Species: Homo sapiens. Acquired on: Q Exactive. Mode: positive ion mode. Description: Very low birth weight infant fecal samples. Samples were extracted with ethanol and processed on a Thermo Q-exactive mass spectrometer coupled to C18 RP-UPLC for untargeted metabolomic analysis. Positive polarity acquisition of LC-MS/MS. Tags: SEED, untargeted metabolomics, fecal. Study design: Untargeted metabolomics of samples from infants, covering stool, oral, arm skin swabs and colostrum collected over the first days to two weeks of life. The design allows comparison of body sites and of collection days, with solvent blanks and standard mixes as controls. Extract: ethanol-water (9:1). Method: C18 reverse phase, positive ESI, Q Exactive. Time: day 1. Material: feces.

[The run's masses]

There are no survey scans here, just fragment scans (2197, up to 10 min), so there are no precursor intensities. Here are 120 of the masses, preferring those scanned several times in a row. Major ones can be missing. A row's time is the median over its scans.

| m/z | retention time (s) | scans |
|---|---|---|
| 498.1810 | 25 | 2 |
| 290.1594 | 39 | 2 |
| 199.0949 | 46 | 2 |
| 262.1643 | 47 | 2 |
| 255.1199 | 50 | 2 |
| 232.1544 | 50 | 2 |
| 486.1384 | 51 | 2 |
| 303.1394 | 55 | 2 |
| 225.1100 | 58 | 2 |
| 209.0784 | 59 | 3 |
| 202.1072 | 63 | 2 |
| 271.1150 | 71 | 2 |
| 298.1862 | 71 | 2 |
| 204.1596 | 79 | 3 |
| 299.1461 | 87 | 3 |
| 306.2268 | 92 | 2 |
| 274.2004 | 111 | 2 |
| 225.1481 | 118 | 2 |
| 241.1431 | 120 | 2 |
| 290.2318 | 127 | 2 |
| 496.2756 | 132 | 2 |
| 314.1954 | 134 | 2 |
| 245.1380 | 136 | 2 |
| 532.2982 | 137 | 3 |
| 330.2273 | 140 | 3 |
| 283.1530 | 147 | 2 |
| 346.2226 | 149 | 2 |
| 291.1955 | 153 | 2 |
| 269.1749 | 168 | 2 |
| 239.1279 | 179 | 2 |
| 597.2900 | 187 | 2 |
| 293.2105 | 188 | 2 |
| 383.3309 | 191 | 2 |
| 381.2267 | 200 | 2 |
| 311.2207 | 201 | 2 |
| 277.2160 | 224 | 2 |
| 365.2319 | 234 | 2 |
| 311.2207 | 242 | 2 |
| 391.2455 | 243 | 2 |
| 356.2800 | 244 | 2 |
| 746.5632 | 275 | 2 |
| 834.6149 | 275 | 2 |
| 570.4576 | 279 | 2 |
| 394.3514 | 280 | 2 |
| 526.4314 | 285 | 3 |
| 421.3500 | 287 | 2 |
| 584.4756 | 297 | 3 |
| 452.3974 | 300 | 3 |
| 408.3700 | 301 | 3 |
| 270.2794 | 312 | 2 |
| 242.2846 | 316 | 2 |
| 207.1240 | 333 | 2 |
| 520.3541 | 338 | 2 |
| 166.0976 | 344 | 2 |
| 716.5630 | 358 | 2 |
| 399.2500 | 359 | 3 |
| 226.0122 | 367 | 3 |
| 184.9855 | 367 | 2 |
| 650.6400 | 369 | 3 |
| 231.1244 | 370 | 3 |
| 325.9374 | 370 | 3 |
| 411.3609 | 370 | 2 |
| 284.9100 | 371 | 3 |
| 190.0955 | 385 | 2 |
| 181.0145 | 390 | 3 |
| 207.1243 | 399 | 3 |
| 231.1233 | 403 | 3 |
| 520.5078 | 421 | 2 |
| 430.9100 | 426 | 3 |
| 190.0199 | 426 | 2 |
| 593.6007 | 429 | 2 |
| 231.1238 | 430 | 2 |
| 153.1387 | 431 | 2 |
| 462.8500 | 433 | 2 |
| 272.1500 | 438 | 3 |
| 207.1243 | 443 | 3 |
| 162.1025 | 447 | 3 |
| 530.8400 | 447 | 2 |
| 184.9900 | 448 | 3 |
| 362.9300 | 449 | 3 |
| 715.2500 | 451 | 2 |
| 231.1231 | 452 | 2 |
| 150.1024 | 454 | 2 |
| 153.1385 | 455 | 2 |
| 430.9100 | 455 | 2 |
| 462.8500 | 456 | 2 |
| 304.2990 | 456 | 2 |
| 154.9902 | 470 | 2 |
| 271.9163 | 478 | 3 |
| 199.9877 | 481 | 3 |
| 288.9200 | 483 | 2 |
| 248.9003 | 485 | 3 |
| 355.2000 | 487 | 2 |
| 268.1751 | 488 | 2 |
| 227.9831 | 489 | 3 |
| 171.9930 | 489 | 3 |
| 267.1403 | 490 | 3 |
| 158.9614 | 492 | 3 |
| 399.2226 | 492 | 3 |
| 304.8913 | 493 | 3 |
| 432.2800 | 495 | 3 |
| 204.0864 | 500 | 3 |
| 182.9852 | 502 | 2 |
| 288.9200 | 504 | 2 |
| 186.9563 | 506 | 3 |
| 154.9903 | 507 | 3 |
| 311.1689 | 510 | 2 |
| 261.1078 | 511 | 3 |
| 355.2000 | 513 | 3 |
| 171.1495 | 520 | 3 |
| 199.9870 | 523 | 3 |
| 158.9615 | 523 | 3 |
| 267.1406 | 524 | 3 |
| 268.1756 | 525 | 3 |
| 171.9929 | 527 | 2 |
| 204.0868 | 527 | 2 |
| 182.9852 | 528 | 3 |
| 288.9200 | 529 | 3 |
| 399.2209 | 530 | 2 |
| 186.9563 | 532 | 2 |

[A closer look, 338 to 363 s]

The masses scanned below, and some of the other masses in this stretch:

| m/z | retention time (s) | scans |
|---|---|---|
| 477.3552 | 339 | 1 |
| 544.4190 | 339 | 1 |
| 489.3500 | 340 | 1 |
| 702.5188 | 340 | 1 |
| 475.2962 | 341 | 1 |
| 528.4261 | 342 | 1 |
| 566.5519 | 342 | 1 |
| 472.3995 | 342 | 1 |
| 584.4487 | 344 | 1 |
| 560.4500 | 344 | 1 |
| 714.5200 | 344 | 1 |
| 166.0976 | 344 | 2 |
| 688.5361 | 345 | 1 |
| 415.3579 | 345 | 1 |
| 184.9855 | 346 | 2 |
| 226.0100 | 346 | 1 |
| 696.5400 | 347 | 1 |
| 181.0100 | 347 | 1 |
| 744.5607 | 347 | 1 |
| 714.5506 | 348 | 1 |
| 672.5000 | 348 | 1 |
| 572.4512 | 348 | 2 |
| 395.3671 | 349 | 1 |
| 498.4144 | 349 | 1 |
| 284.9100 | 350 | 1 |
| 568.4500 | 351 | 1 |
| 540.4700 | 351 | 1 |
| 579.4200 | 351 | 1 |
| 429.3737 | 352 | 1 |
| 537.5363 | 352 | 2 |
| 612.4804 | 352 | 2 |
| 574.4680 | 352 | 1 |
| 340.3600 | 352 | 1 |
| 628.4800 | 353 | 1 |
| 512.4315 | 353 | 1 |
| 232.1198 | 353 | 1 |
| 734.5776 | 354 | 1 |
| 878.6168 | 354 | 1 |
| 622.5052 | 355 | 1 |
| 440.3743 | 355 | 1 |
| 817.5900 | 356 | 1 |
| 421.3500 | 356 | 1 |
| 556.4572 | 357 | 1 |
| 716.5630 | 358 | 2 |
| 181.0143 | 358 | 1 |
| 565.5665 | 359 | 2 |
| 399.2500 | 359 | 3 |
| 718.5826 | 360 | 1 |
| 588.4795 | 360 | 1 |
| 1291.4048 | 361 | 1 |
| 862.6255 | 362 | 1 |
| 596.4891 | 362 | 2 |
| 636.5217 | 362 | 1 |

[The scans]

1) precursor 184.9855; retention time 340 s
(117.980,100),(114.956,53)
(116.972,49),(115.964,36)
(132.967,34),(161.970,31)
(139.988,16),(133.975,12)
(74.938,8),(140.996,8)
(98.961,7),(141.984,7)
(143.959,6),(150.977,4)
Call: Reads as inorganic or metal-containing ion.

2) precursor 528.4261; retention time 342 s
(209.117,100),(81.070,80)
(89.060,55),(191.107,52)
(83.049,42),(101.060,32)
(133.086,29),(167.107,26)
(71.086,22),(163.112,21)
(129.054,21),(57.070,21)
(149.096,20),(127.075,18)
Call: C30H58NO6+; most likely C30H54O6 as [M+NH4]+. No structure assigned.
Assigned peaks:
- 57.070: C4H9+
- 71.086: C5H11+
- 81.070: C6H9+
- 83.049: C5H7O+
- 101.060: C5H9O2+
- 127.075: C7H11O2+
- 129.054: C6H9O3+
- 149.096: C10H13O+
- 163.112: C11H15O+
- 167.107: C10H15O2+
- 191.107: C12H15O2+
- 209.117: C12H17O3+

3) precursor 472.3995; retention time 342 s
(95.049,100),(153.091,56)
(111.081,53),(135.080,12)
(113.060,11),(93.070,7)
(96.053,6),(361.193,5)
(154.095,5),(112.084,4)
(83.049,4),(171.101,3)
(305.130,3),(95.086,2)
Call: C27H54NO5+; most likely C27H50O5 as [M+NH4]+. No structure assigned. This scan alone may not settle the call.
Assigned peaks:
- 93.070: C7H9+
- 95.049: C6H7O+
- 111.081: C7H11O+
- 113.060: C6H9O2+
- 135.080: C9H11O+
- 153.091: C9H13O2+

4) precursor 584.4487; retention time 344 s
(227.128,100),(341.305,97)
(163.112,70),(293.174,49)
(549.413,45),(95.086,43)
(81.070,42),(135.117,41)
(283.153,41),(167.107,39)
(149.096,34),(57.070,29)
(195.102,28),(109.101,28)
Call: C33H62NO7+; most likely C33H58O7 as [M+NH4]+. No structure assigned. This scan alone may not settle the call.
Assigned peaks:
- 57.070: C4H9+
- 81.070: C6H9+
- 95.086: C7H11+
- 109.101: C8H13+
- 135.117: C10H15+
- 149.096: C10H13O+
- 163.112: C11H15O+
- 167.107: C10H15O2+
- 195.102: C11H15O3+
- 227.128: C12H19O4+
- 283.153: C15H23O5+
- 293.174: C17H25O4+
- 341.305: C21H41O3+
- 549.413: C33H57O6+ (H2O + NH3 lost)

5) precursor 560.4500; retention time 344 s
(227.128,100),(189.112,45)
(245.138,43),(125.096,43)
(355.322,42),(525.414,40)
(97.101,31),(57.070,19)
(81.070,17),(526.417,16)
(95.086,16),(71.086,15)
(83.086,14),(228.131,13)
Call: Losses from the precursor: H2O + NH3 to 525.414. Fragments with one fitting formula: 97.101 C7H13+, 95.086 C7H11+, 83.086 C6H11+, 81.070 C6H9+, 71.086 C5H11+, 57.070 C4H9+. Candidate ion formulas, none certain: C31H62NO7+ 0.34.

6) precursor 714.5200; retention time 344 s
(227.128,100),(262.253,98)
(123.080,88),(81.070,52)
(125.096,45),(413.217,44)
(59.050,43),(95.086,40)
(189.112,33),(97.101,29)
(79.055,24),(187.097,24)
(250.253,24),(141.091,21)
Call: Fragments with one fitting formula: 97.101 C7H13+, 95.086 C7H11+, 81.070 C6H9+, 79.055 C6H7+, 59.050 C3H7O+. Candidate ion formulas, none certain: C43H73NO5P+ 0.13.

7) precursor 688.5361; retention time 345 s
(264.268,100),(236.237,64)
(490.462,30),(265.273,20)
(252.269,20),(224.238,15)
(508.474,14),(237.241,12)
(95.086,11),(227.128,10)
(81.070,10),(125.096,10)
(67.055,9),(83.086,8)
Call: Probably HexCer 32:1;O3, C38H73NO9, as [M+H]+.
Assigned peaks:
- 67.055: C5H7+
- 81.070: C6H9+
- 83.086: C6H11+
- 95.086: C7H11+
- 125.096: C8H13O+
- 224.238: C15H30N+
- 227.128: C12H19O4+
- 236.237: C16H30N+
- 252.269: C17H34N+
- 264.268: C18H34N+
- 490.462: C32H60NO2+ (C6H14O7 lost)
- 508.474: C32H62NO3+ (C6H12O6 lost)

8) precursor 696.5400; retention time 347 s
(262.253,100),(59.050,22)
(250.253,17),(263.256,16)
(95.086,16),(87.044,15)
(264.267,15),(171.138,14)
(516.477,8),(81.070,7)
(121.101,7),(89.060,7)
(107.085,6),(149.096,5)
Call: A weak lead: HexCer 34:3;O2, C40H73NO8, [M+H]+.
Assigned peaks:
- 59.050: C3H7O+
- 81.070: C6H9+
- 87.044: C4H7O2+
- 95.086: C7H11+
- 107.085: C8H11+
- 121.101: C9H13+
- 149.096: C10H13O+
- 171.138: C10H19O2+
- 250.253: C17H32N+
- 262.253: C18H32N+
- 264.267: C18H34N+
- 516.477: C34H62NO2+ (C6H12O6 lost)

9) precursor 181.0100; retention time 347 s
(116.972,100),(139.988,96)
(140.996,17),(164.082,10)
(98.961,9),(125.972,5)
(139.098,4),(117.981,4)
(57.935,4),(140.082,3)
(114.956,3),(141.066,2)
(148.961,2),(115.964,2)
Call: Reads as inorganic or metal-containing ion. This scan alone may not settle the call.

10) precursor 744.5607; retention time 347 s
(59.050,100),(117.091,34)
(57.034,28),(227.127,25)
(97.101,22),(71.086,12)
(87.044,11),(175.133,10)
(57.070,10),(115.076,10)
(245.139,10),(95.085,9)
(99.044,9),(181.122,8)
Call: Tentative composition C41H78NO10+.
Assigned peaks:
- 57.034: C3H5O+
- 57.070: C4H9+
- 59.050: C3H7O+
- 71.086: C5H11+
- 87.044: C4H7O2+
- 95.085: C7H11+
- 97.101: C7H13+
- 99.044: C5H7O2+
- 115.076: C6H11O2+
- 117.091: C6H13O2+
- 175.133: C9H19O3+
- 181.122: C11H17O2+
- 227.127: C12H19O4+
- 245.139: C12H21O5+

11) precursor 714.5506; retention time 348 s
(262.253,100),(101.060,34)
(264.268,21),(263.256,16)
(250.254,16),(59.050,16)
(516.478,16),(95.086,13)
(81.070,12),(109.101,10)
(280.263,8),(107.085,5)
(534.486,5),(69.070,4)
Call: A weak lead: HexCer 34:2;O3, C40H75NO9, [M+H]+.
Assigned peaks:
- 59.050: C3H7O+
- 69.070: C5H9+
- 81.070: C6H9+
- 95.086: C7H11+
- 101.060: C5H9O2+
- 107.085: C8H11+
- 109.101: C8H13+
- 250.254: C17H32N+
- 262.253: C18H32N+
- 264.268: C18H34N+
- 280.263: C18H34NO+
- 516.478: C34H62NO2+ (C6H14O7 lost)
- 534.486: C34H64NO3+ (C6H12O6 lost)

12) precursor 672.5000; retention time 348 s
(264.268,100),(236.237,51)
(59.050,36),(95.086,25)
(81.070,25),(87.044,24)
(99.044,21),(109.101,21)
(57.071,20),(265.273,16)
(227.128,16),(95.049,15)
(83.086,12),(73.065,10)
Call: Tentative composition C37H70NO9+. This scan alone may not settle the call.
Assigned peaks:
- 57.071: C4H9+
- 59.050: C3H7O+
- 73.065: C4H9O+
- 81.070: C6H9+
- 83.086: C6H11+
- 87.044: C4H7O2+
- 95.049: C6H7O+
- 95.086: C7H11+
- 99.044: C5H7O2+
- 109.101: C8H13+
- 227.128: C12H19O4+
- 236.237: C16H30N+
- 264.268: C18H34N+

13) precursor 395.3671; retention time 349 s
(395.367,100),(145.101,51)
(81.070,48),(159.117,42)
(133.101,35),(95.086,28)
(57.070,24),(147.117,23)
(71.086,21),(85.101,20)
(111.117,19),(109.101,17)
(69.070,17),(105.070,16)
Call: C29H47+; most likely C29H50O2 as [M+H-2H2O]+. No structure assigned.
Assigned peaks:
- 57.070: C4H9+
- 69.070: C5H9+
- 71.086: C5H11+
- 81.070: C6H9+
- 85.101: C6H13+
- 95.086: C7H11+
- 105.070: C8H9+
- 109.101: C8H13+
- 111.117: C8H15+
- 133.101: C10H13+
- 145.101: C11H13+
- 147.117: C11H15+
- 159.117: C12H15+
- 395.367: C29H47+ precursor

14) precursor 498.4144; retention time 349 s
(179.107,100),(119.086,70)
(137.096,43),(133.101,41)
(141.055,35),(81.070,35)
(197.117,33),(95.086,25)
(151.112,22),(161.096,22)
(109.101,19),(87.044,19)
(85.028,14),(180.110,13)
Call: Tentative composition C29H56NO5+.
Assigned peaks:
- 81.070: C6H9+
- 85.028: C4H5O2+
- 87.044: C4H7O2+
- 95.086: C7H11+
- 109.101: C8H13+
- 119.086: C9H11+
- 133.101: C10H13+
- 137.096: C9H13O+
- 141.055: C7H9O3+
- 151.112: C10H15O+
- 161.096: C11H13O+
- 179.107: C11H15O2+
- 197.117: C11H17O3+

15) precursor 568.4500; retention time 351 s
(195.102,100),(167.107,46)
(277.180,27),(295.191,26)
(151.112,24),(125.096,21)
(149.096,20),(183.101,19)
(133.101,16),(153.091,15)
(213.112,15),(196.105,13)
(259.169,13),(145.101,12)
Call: Fragments with one fitting formula: 145.101 C11H13+, 133.101 C10H13+.

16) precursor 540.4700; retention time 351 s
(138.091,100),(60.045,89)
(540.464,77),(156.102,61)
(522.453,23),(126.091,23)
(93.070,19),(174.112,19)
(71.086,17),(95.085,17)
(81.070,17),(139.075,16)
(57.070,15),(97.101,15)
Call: Fragments with one fitting formula: 97.101 C7H13+, 95.085 C7H11+, 93.070 C7H9+, 81.070 C6H9+, 71.086 C5H11+, 60.045 C2H6NO+, 57.070 C4H9+. Candidate ion formulas, none certain: C31H62N3O4+ 0.08.

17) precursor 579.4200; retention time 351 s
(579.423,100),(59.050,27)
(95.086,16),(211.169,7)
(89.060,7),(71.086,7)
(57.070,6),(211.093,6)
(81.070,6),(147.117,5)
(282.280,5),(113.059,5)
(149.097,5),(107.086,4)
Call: Fragments with one fitting formula: 149.097 C10H13O+, 147.117 C11H15+, 107.086 C8H11+, 95.086 C7H11+, 89.060 C4H9O2+, 81.070 C6H9+, 71.086 C5H11+, 59.050 C3H7O+, 57.070 C4H9+. Often a marker: 89.060 (polyethylene glycol unit); isomers are possible. Candidate ion formulas, none certain: C41H55O2+ 0.40.

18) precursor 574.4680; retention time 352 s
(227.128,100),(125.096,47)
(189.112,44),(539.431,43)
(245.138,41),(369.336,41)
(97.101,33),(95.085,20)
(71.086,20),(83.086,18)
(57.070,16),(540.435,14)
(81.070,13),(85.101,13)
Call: Tentative composition C32H64NO7+.
Assigned peaks:
- 57.070: C4H9+
- 71.086: C5H11+
- 81.070: C6H9+
- 83.086: C6H11+
- 85.101: C6H13+
- 95.085: C7H11+
- 97.101: C7H13+
- 125.096: C8H13O+
- 189.112: C9H17O4+
- 227.128: C12H19O4+
- 245.138: C12H21O5+
- 369.336: C23H45O3+
- 539.431: C32H59O6+ (H2O + NH3 lost)

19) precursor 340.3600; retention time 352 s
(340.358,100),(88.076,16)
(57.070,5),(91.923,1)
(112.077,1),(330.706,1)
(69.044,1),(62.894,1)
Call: Tentatively Docosanamide, CCCCCCCCCCCCCCCCCCCCCC(N)=O or a related isomer (C22H45NO, [M+H]+). This scan alone may not settle the call.
Assigned peaks:
- 57.070: C4H9+
- 88.076: C4H10NO+
- 340.358: C22H46NO+ precursor

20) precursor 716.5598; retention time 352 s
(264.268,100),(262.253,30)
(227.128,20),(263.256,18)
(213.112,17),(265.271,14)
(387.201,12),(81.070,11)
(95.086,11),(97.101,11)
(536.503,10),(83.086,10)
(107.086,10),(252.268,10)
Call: Fragments with one fitting formula: 107.086 C8H11+, 97.101 C7H13+, 95.086 C7H11+, 83.086 C6H11+, 81.070 C6H9+.

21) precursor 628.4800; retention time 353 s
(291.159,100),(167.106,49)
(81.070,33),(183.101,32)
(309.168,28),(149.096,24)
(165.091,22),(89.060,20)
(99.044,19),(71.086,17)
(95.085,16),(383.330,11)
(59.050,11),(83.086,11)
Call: Tentative composition C35H66NO8+.
Assigned peaks:
- 59.050: C3H7O+
- 71.086: C5H11+
- 81.070: C6H9+
- 83.086: C6H11+
- 95.085: C7H11+
- 99.044: C5H7O2+
- 149.096: C10H13O+
- 165.091: C10H13O2+
- 167.106: C10H15O2+
- 183.101: C10H15O3+
- 291.159: C17H23O4+
- 309.168: C17H25O5+

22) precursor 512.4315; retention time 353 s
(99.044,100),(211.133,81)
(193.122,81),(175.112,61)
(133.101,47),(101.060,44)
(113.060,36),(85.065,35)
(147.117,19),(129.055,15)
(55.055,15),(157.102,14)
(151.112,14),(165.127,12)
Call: C30H58NO5+; most likely C30H54O5 as [M+NH4]+. No structure assigned.
Assigned peaks:
- 55.055: C4H7+
- 85.065: C5H9O+
- 99.044: C5H7O2+
- 101.060: C5H9O2+
- 113.060: C6H9O2+
- 129.055: C6H9O3+
- 133.101: C10H13+
- 147.117: C11H15+
- 151.112: C10H15O+
- 157.102: C12H13+
- 165.127: C11H17O+
- 175.112: C12H15O+
- 193.122: C12H17O2+
- 211.133: C12H19O3+

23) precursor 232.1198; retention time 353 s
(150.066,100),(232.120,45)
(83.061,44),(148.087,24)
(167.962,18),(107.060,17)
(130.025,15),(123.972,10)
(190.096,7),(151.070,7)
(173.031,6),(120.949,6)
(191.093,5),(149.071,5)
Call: C11H14N5O+; most likely C11H13N5O as [M+H]+. No structure assigned.
Assigned peaks:
- 83.061: C4H7N2+ (C7H7N3O lost)
- 107.060: C6H7N2+ (C5H7N3O lost)
- 148.087: C8H10N3+ (C3H4N2O lost)
- 149.071: C8H9N2O+ (C3H5N3 lost)
- 150.066: C7H8N3O+ (C4H6N2 lost)
- 191.093: C9H11N4O+ (C2H3N lost)
- 232.120: C11H14N5O+ precursor

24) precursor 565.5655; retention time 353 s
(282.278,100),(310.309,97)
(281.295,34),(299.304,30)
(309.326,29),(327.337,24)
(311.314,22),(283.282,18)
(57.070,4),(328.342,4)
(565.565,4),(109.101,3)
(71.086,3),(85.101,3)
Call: Likely N-[2-(hexadecanoylamino)ethyl]octadecanamide, CCCCCCCCCCCCCCCCCC(=O)NCCNC(=O)CCCCCCCCCCCCCCC or a close isomer (C36H72N2O2, [M+H]+). Likely class: Fatty Acyls.
Assigned peaks:
- 57.070: C4H9+
- 281.295: C18H37N2+
- 282.278: C18H36NO+
- 299.304: C18H39N2O+
- 309.326: C20H41N2+
- 310.309: C20H40NO+
- 327.337: C20H43N2O+
- 565.565: C36H73N2O2+ precursor

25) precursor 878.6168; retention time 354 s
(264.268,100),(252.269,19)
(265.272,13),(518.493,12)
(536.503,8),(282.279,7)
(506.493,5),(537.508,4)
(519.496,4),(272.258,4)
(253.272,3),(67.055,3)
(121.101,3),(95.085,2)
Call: A weak lead: Hex2Cer 34:1;O3, C46H87NO14, [M+H]+. This scan alone may not settle the call.
Assigned peaks:
- 252.269: C17H34N+
- 264.268: C18H34N+
- 282.279: C18H36NO+
- 506.493: C33H64NO2+
- 518.493: C34H64NO2+
- 536.503: C34H66NO3+

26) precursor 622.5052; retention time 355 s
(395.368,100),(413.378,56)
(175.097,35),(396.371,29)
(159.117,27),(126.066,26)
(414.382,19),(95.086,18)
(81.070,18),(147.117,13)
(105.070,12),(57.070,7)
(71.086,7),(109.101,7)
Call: Fragments with one fitting formula: 159.117 C12H15+, 147.117 C11H15+, 109.101 C8H13+, 105.070 C8H9+, 95.086 C7H11+, 81.070 C6H9+, 71.086 C5H11+, 57.070 C4H9+.

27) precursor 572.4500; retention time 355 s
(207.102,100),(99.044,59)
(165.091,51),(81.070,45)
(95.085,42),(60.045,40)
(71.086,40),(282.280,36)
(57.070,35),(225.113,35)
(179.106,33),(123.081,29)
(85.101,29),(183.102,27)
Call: Tentative composition C32H62NO7+.
Assigned peaks:
- 57.070: C4H9+
- 71.086: C5H11+
- 81.070: C6H9+
- 85.101: C6H13+
- 95.085: C7H11+
- 99.044: C5H7O2+
- 123.081: C8H11O+
- 165.091: C10H13O2+
- 179.106: C11H15O2+
- 183.102: C10H15O3+
- 207.102: C12H15O3+
- 225.113: C12H17O4+
- 282.280: C18H36NO+

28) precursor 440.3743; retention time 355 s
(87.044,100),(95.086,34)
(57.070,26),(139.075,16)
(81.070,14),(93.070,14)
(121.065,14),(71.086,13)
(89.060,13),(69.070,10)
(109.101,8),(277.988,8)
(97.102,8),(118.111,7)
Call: Tentative composition C26H50NO4+.
Possible structures for C26H46O4 [M+NH4]+ (probability):
- 18-(2-methylprop-2-enoyloxy)octadecyl 2-methylprop-2-enoate, C=C(C)C(=O)OCCCCCCCCCCCCCCCCCCOC(=O)C(=C)C (0.16)
- other (0.84)
Assigned peaks:
- 57.070: C4H9+
- 69.070: C5H9+
- 71.086: C5H11+
- 81.070: C6H9+
- 87.044: C4H7O2+
- 93.070: C7H9+
- 95.086: C7H11+
- 97.102: C7H13+
- 109.101: C8H13+
- 121.065: C8H9O+
- 139.075: C8H11O2+

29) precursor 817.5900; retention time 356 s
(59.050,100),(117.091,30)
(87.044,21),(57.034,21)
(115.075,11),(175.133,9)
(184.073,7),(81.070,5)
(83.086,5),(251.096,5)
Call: Fragments with one fitting formula: 87.044 C4H7O2+, 83.086 C6H11+, 81.070 C6H9+, 59.050 C3H7O+, 57.034 C3H5O+.

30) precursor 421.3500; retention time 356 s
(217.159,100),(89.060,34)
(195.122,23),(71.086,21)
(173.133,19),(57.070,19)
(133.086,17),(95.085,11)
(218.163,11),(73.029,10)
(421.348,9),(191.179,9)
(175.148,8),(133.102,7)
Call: Fragments with one fitting formula: 173.133 C13H17+, 133.102 C10H13+, 95.085 C7H11+, 89.060 C4H9O2+, 73.029 C3H5O2+, 71.086 C5H11+, 57.070 C4H9+. Often a marker: 89.060 (polyethylene glycol unit); isomers are possible. Candidate ion formulas, none certain: C23H49O6+ 0.17.

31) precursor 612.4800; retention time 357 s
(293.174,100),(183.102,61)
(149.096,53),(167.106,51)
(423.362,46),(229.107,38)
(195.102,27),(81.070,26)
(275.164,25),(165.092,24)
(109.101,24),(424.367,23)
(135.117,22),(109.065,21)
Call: Tentative composition C35H66NO7+.
Assigned peaks:
- 81.070: C6H9+
- 109.065: C7H9O+
- 109.101: C8H13+
- 135.117: C10H15+
- 149.096: C10H13O+
- 165.092: C10H13O2+
- 167.106: C10H15O2+
- 183.102: C10H15O3+
- 195.102: C11H15O3+
- 229.107: C11H17O5+
- 275.164: C17H23O3+
- 293.174: C17H25O4+

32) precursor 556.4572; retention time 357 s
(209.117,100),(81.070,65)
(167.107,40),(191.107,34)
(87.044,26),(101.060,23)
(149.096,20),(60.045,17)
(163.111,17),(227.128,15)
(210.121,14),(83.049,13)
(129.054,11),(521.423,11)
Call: C32H62NO6+; most likely C32H58O6 as [M+NH4]+. No structure assigned.
Assigned peaks:
- 81.070: C6H9+
- 83.049: C5H7O+
- 87.044: C4H7O2+
- 101.060: C5H9O2+
- 129.054: C6H9O3+
- 149.096: C10H13O+
- 163.111: C11H15O+
- 167.107: C10H15O2+
- 191.107: C12H15O2+
- 209.117: C12H17O3+
- 227.128: C12H19O4+
- 521.423: C32H57O5+ (H2O + NH3 lost)

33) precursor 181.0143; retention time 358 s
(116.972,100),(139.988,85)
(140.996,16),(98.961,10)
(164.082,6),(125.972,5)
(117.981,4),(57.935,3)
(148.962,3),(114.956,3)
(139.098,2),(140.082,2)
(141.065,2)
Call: Reads as inorganic or metal-containing ion.

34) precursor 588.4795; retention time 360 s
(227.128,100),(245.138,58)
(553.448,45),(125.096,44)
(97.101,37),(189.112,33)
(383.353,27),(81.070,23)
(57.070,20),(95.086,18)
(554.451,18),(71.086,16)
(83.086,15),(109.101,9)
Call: Fragments with one fitting formula: 109.101 C8H13+, 97.101 C7H13+, 95.086 C7H11+, 83.086 C6H11+, 81.070 C6H9+, 71.086 C5H11+, 57.070 C4H9+. Candidate ion formulas, none certain: C33H66NO7+ 0.34.

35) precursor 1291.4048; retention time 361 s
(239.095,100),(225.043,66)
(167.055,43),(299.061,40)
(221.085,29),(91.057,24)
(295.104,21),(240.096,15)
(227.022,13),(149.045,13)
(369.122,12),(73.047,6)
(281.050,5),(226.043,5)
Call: Reads as siloxane background ion.

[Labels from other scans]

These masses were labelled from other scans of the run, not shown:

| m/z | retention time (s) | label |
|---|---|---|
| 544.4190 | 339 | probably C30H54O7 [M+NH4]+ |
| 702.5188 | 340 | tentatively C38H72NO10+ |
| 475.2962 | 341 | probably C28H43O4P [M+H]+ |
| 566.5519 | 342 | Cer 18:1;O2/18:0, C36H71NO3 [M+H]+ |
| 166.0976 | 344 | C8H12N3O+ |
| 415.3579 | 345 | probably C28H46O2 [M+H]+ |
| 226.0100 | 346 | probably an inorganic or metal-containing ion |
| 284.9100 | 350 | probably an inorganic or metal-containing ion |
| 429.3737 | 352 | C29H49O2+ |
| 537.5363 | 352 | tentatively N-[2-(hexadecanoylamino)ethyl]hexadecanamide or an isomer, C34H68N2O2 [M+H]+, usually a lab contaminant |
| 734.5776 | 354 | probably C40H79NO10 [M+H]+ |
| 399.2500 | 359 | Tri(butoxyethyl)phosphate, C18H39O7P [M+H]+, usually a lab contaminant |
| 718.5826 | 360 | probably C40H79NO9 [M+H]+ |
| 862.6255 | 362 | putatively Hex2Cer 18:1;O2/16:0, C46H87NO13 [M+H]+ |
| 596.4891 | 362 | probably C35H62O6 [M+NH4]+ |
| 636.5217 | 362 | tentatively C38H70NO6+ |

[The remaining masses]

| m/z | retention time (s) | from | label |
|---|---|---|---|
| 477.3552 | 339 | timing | probably [M+Na]+ of the molecule that gives 472.3995 (C27H50O5) |
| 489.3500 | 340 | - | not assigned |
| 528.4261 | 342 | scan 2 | probably C30H54O6 [M+NH4]+ |
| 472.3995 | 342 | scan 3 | probably C27H50O5 [M+NH4]+ |
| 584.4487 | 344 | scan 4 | probably C33H58O7 [M+NH4]+ |
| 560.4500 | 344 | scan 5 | not assigned |
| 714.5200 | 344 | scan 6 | not assigned |
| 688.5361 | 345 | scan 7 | likely HexCer 32:1;O3, C38H73NO9 [M+H]+ |
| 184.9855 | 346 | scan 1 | probably an inorganic or metal-containing ion |
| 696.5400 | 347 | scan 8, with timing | tentatively HexCer 34:3;O2, C40H73NO8 [M+H]+, though it may just be [M+H-H2O]+ of the molecule that gives 714.5506 (tentatively HexCer 34:2;O3) |
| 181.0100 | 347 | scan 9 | probably an inorganic or metal-containing ion |
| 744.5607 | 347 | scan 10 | tentatively C41H78NO10+ |
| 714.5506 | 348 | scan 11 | tentatively HexCer 34:2;O3, C40H75NO9 [M+H]+ |
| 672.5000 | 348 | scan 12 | tentatively C37H70NO9+ |
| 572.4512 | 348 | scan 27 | tentatively C32H62NO7+ |
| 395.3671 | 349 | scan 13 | probably C29H50O2 [M+H-2H2O]+ |
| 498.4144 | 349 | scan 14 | tentatively C29H56NO5+ |
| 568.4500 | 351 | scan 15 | not assigned |
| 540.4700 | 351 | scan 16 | not assigned |
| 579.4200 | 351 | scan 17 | not assigned |
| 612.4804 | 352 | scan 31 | tentatively C35H66NO7+ |
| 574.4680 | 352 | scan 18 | tentatively C32H64NO7+ |
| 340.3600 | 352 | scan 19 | tentatively Docosanamide or an isomer, C22H45NO [M+H]+, usually a lab contaminant |
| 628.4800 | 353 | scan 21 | tentatively C35H66NO8+ |
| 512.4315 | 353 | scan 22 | probably C30H54O5 [M+NH4]+ |
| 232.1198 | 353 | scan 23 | probably C11H13N5O [M+H]+ |
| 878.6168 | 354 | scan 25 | tentatively Hex2Cer 34:1;O3, C46H87NO14 [M+H]+ |
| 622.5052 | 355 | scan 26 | not assigned |
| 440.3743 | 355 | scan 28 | tentatively C26H50NO4+ |
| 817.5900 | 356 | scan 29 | not assigned |
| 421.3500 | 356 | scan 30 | not assigned |
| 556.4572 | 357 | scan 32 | probably C32H58O6 [M+NH4]+ |
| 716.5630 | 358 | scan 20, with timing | probably [M+H-H2O]+ of the molecule that gives 734.5776 (C40H79NO10) |
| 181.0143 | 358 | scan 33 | probably an inorganic or metal-containing ion |
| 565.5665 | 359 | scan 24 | likely N-[2-(hexadecanoylamino)ethyl]octadecanamide or an isomer, C36H72N2O2 [M+H]+, usually a lab contaminant |
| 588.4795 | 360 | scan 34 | not assigned |
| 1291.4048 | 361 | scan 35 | probably a siloxane background ion |

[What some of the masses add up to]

- At 342 s, 2 masses probably come from one molecule, C27H50O5: 472.3995 [M+NH4]+ and 477.3552 [M+Na]+.
- At 354 s, 2 masses probably come from one molecule, C40H79NO10: 734.5776 [M+H]+ and 716.5630 [M+H-H2O]+.